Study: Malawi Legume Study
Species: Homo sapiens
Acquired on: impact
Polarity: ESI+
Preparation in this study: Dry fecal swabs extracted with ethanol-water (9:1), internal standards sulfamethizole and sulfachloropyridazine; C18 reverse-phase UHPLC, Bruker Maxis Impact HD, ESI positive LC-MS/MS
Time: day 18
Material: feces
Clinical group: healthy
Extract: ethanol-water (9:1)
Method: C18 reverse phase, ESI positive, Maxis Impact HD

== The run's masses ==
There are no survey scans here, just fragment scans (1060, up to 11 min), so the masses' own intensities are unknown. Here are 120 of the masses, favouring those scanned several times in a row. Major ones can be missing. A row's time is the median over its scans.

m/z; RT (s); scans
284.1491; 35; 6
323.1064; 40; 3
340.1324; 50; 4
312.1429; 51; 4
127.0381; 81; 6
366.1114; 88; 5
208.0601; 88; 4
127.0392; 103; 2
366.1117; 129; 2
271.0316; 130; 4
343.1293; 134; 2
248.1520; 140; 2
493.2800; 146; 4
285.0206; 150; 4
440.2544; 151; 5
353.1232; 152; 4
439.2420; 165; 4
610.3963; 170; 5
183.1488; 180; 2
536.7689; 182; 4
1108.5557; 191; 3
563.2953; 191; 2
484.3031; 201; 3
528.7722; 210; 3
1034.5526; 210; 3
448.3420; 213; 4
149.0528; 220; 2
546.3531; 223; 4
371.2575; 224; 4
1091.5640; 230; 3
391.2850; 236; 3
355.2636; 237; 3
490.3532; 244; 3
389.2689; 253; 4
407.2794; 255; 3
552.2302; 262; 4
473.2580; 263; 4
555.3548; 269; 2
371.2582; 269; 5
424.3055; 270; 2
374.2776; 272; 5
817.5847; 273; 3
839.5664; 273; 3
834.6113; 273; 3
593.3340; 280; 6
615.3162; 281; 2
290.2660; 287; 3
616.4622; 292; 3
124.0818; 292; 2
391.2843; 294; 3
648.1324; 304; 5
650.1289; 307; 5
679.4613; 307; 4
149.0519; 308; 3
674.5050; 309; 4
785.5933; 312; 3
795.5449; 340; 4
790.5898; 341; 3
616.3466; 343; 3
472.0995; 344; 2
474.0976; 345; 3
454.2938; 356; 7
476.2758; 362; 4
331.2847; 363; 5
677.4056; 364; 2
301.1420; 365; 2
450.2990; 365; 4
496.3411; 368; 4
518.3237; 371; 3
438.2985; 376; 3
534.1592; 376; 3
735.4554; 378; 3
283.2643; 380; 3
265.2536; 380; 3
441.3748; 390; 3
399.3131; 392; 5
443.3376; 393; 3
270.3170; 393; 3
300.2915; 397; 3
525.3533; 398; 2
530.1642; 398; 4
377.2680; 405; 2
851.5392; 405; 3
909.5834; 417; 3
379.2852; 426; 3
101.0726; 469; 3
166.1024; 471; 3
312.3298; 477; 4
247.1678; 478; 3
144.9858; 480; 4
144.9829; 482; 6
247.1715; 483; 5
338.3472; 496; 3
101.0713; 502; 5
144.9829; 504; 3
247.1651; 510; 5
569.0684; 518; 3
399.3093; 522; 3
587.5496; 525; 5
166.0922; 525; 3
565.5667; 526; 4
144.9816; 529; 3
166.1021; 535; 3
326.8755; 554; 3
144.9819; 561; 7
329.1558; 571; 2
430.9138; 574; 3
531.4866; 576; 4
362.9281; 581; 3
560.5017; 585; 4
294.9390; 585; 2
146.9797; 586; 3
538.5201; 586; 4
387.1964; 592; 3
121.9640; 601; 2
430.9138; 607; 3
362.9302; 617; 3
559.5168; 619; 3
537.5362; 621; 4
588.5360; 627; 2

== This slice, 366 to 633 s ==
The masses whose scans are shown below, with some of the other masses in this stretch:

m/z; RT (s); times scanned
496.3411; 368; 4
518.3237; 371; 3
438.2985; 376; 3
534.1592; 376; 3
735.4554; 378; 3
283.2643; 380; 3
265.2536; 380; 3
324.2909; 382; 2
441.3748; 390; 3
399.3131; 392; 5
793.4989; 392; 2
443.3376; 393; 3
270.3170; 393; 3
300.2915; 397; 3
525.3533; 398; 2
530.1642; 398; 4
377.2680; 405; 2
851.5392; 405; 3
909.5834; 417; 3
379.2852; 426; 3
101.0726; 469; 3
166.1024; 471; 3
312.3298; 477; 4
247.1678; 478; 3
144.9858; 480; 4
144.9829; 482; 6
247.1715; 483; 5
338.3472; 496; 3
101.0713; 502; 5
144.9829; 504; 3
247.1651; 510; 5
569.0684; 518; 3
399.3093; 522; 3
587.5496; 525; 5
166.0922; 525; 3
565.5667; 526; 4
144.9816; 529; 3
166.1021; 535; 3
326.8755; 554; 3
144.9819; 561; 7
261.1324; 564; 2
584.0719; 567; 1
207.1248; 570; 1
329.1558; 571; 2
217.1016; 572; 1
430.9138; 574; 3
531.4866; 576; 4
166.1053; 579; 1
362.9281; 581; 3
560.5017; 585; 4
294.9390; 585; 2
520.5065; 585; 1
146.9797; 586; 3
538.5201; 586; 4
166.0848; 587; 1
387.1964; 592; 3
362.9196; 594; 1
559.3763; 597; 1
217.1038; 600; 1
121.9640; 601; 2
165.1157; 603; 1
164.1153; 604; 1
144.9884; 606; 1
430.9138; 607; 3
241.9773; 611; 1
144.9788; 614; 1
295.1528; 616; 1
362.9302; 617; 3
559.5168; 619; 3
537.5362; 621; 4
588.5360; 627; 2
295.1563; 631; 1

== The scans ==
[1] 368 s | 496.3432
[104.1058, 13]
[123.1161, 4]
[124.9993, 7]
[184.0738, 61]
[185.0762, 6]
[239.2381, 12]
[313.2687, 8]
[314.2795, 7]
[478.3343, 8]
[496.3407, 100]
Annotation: LPC 16:0, C24H50NO7P, [M+H]+; lysophosphatidylcholine by its class-specific fragments. The spectrum gives chain length, not branching or attachment site.
Fragment ions:
123.1161 C9H15+
124.9993 C2H6O4P+
184.0738 C5H15NO4P+
239.2381 C16H31O+
496.3407 C24H51NO7P+ precursor

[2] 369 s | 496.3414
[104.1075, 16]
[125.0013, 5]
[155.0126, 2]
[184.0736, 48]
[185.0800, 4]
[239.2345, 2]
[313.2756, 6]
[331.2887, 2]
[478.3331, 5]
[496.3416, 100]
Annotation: Fragments are those of a lysophosphatidylcholine. Mass fits LPC 16:0, C24H50NO7P, as [M+H]+. The spectrum gives chain length, not branching or attachment site.
Fragment ions:
104.1075 C5H14NO+
184.0736 C5H15NO4P+
185.0800 C9H13O4+
313.2756 C19H37O3+
496.3416 C24H51NO7P+ precursor

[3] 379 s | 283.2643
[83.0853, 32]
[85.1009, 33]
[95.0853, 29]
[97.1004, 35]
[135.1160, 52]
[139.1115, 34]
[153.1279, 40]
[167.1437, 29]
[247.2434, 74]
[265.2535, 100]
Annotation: Composition C18H35O2+; not identified further. May be an in-source fragment. Confidence 1.00.
Fragment ions:
83.0853 C6H11+
85.1009 C6H13+
95.0853 C7H11+
97.1004 C7H13+
135.1160 C10H15+
139.1115 C9H15O+
153.1279 C10H17O+
167.1437 C11H19O+
247.2434 C18H31+ (2 H2O lost)
265.2535 C18H33O+ (H2O lost)

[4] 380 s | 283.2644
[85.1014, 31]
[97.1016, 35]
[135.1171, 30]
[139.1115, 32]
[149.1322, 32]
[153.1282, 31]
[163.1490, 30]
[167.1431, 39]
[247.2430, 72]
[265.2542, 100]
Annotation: Composition C18H35O2+; not identified further. May be an in-source fragment. Confidence 1.00.
Fragment ions:
85.1014 C6H13+
97.1016 C7H13+
135.1171 C10H15+
139.1115 C9H15O+
149.1322 C11H17+
153.1282 C10H17O+
167.1431 C11H19O+
247.2430 C18H31+ (2 H2O lost)
265.2542 C18H33O+ (H2O lost)

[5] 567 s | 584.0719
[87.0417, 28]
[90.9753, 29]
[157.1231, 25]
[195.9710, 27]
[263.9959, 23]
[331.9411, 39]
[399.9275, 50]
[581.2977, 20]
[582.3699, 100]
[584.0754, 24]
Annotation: Small ions: 157.1231 C9H17O2+.

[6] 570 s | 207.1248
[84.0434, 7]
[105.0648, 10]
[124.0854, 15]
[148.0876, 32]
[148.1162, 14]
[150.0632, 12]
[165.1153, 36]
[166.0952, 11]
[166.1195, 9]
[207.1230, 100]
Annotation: Tentative composition C10H15N4O+.

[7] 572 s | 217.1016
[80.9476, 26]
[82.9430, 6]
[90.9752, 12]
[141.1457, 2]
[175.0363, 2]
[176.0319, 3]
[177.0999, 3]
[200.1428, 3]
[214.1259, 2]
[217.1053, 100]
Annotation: Reads as inorganic or metal-containing ion. A better scan would help confirm this. Confidence 0.68.

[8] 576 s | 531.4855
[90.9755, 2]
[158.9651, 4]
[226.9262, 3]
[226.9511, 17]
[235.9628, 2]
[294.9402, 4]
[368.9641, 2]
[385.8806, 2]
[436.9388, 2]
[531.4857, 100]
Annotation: Composition C32H64N2NaO2+; not identified further. This ion alone may not settle the call.

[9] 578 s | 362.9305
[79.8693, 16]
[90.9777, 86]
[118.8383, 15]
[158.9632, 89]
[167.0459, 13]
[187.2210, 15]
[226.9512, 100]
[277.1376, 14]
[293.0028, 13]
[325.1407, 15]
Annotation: Reads as inorganic or metal-containing ion. A better scan would help confirm this. Confidence 0.78.

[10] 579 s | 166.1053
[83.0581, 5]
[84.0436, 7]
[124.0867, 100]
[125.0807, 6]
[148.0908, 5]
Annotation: Not annotated.

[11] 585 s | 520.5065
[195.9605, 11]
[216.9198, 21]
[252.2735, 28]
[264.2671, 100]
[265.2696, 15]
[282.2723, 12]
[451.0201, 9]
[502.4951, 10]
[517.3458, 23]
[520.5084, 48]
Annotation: Composition C34H66NO2+; not identified further. A better scan would help confirm this.

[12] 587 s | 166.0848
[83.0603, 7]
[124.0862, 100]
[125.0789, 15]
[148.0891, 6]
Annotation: Small ions: 124.0862 C6H10N3+.

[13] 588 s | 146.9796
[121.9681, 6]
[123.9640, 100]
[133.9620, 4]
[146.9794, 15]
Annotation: Reads as inorganic or metal-containing ion. Confidence 0.80.

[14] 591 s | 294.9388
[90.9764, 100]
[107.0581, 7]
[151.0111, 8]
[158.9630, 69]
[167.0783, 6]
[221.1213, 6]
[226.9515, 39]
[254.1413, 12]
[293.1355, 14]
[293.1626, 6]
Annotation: Reads as salt cluster ion. Confidence 0.97.

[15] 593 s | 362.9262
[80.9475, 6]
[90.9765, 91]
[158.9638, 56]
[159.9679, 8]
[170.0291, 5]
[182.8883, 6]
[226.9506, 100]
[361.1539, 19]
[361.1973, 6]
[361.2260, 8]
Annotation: Reads as salt cluster ion. Confidence 0.80.

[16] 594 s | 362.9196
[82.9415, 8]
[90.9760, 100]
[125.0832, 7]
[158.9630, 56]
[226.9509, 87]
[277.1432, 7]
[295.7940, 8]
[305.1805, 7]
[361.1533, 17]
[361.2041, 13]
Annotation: Reads as inorganic or metal-containing ion. Confidence 0.80.

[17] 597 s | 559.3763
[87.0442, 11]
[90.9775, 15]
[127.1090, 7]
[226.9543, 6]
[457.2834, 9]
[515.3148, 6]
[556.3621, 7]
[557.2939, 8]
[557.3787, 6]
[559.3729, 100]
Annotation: Small ions: 87.0442 C4H7O2+.

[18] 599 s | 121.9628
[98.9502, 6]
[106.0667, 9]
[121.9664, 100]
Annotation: Reads as inorganic or metal-containing ion. A better scan would help confirm this. Confidence 0.68.

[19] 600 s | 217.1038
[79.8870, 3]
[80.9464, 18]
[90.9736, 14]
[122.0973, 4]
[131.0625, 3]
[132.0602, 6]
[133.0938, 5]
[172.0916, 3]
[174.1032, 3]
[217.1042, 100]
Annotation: Reads as inorganic or metal-containing ion. A better scan would help confirm this. Confidence 0.72.

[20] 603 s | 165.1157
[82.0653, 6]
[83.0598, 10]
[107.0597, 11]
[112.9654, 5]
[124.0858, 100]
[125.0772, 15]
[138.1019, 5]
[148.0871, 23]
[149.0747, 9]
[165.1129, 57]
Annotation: Small ions: 82.0653 C5H8N+.

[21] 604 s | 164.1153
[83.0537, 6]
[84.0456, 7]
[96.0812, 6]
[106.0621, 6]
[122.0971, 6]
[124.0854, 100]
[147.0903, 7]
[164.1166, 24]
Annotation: Small ions: 96.0812 C6H10N+. Formula candidates: C7H15N3Na+, score 0.19.

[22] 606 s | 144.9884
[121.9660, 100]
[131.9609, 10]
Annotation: Reads as inorganic or metal-containing ion. Confidence 0.80.

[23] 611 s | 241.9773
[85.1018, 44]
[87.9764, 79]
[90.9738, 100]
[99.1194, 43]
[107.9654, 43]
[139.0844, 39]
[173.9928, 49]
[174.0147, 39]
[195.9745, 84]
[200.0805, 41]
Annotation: Tentative composition C10H6Cl2NO2+. A better scan would help confirm this.

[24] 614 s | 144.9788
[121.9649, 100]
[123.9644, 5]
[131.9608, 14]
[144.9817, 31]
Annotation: Reads as inorganic or metal-containing ion. Confidence 0.80.

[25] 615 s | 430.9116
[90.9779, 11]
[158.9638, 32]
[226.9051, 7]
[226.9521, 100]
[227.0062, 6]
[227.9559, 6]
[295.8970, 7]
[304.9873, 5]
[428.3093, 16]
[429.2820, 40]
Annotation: Reads as salt cluster ion. A better scan would help confirm this. Confidence 0.76.

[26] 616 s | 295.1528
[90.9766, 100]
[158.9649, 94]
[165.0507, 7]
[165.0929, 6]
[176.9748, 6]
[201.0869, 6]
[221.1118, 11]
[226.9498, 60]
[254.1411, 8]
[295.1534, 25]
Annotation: Reads as inorganic or metal-containing ion. Confidence 0.80.

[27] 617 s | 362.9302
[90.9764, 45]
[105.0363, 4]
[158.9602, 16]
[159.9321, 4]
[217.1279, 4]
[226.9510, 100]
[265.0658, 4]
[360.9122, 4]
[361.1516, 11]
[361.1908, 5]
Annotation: Reads as inorganic or metal-containing ion. A better scan would help confirm this. Confidence 0.75.

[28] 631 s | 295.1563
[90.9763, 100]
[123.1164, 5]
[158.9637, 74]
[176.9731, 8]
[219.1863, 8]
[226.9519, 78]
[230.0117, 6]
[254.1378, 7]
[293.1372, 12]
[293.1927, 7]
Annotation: Reads as inorganic or metal-containing ion. Confidence 0.80.

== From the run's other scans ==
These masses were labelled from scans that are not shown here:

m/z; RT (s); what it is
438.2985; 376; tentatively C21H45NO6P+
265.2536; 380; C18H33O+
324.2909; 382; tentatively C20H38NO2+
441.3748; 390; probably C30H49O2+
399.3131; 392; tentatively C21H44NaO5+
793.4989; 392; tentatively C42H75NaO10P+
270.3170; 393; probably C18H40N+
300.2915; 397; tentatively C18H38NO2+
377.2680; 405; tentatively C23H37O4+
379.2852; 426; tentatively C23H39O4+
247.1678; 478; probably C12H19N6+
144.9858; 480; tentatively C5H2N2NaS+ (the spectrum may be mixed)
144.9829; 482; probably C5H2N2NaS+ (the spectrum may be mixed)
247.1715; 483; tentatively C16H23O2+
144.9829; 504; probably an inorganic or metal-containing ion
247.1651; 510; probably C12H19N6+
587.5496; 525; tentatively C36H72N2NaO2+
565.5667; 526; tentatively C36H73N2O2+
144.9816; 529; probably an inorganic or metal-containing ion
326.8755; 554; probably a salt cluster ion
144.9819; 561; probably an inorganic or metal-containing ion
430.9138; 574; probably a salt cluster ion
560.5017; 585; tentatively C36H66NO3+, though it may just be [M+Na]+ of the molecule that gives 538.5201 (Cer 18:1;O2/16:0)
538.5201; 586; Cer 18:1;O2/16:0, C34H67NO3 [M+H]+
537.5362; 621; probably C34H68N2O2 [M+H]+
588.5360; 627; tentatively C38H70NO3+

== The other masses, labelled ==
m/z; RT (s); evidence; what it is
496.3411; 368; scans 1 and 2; LPC 16:0, C24H50NO7P [M+H]+
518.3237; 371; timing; probably [M+Na]+ of the molecule that gives 496.3411 (LPC 16:0)
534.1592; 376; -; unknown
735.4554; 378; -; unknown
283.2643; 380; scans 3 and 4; C18H35O2+
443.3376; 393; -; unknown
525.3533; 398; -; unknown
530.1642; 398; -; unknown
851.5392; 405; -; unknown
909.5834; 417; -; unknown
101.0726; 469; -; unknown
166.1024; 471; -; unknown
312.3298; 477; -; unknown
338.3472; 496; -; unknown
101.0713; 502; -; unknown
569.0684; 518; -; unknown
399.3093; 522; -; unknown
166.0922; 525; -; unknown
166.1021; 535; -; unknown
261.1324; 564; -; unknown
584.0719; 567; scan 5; unknown
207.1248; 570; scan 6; tentatively C10H15N4O+
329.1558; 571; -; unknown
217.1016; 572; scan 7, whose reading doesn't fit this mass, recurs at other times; unknown (perhaps background, or a peak's tail)
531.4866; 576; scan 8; probably C32H64N2NaO2+
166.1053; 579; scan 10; unknown
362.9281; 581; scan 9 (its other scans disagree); probably an inorganic or metal-containing ion
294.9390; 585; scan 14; probably a salt cluster ion
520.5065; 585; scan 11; probably C34H66NO2+
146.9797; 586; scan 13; probably an inorganic or metal-containing ion
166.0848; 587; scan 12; unknown
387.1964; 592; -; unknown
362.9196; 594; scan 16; probably an inorganic or metal-containing ion
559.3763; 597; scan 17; unknown
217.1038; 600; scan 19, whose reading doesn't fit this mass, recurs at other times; unknown (perhaps background, or a peak's tail)
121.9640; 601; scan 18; probably an inorganic or metal-containing ion
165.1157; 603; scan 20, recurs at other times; unknown (perhaps background, or a peak's tail)
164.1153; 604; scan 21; unknown
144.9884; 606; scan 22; probably an inorganic or metal-containing ion
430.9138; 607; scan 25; probably a salt cluster ion
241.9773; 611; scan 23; tentatively C10H6Cl2NO2+
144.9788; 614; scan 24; probably an inorganic or metal-containing ion
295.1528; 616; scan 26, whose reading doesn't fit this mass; unknown
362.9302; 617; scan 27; probably an inorganic or metal-containing ion
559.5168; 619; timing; probably [M+Na]+ of the molecule that gives 537.5362 (C34H68N2O2)
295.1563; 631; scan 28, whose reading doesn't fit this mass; unknown

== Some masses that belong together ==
- At 368 s, 2 masses probably come from one molecule, LPC 16:0 (C24H50NO7P): 496.3411 [M+H]+ and 518.3237 [M+Na]+.
- At 621 s, 2 masses probably come from one molecule, C34H68N2O2: 537.5362 [M+H]+ and 559.5168 [M+Na]+.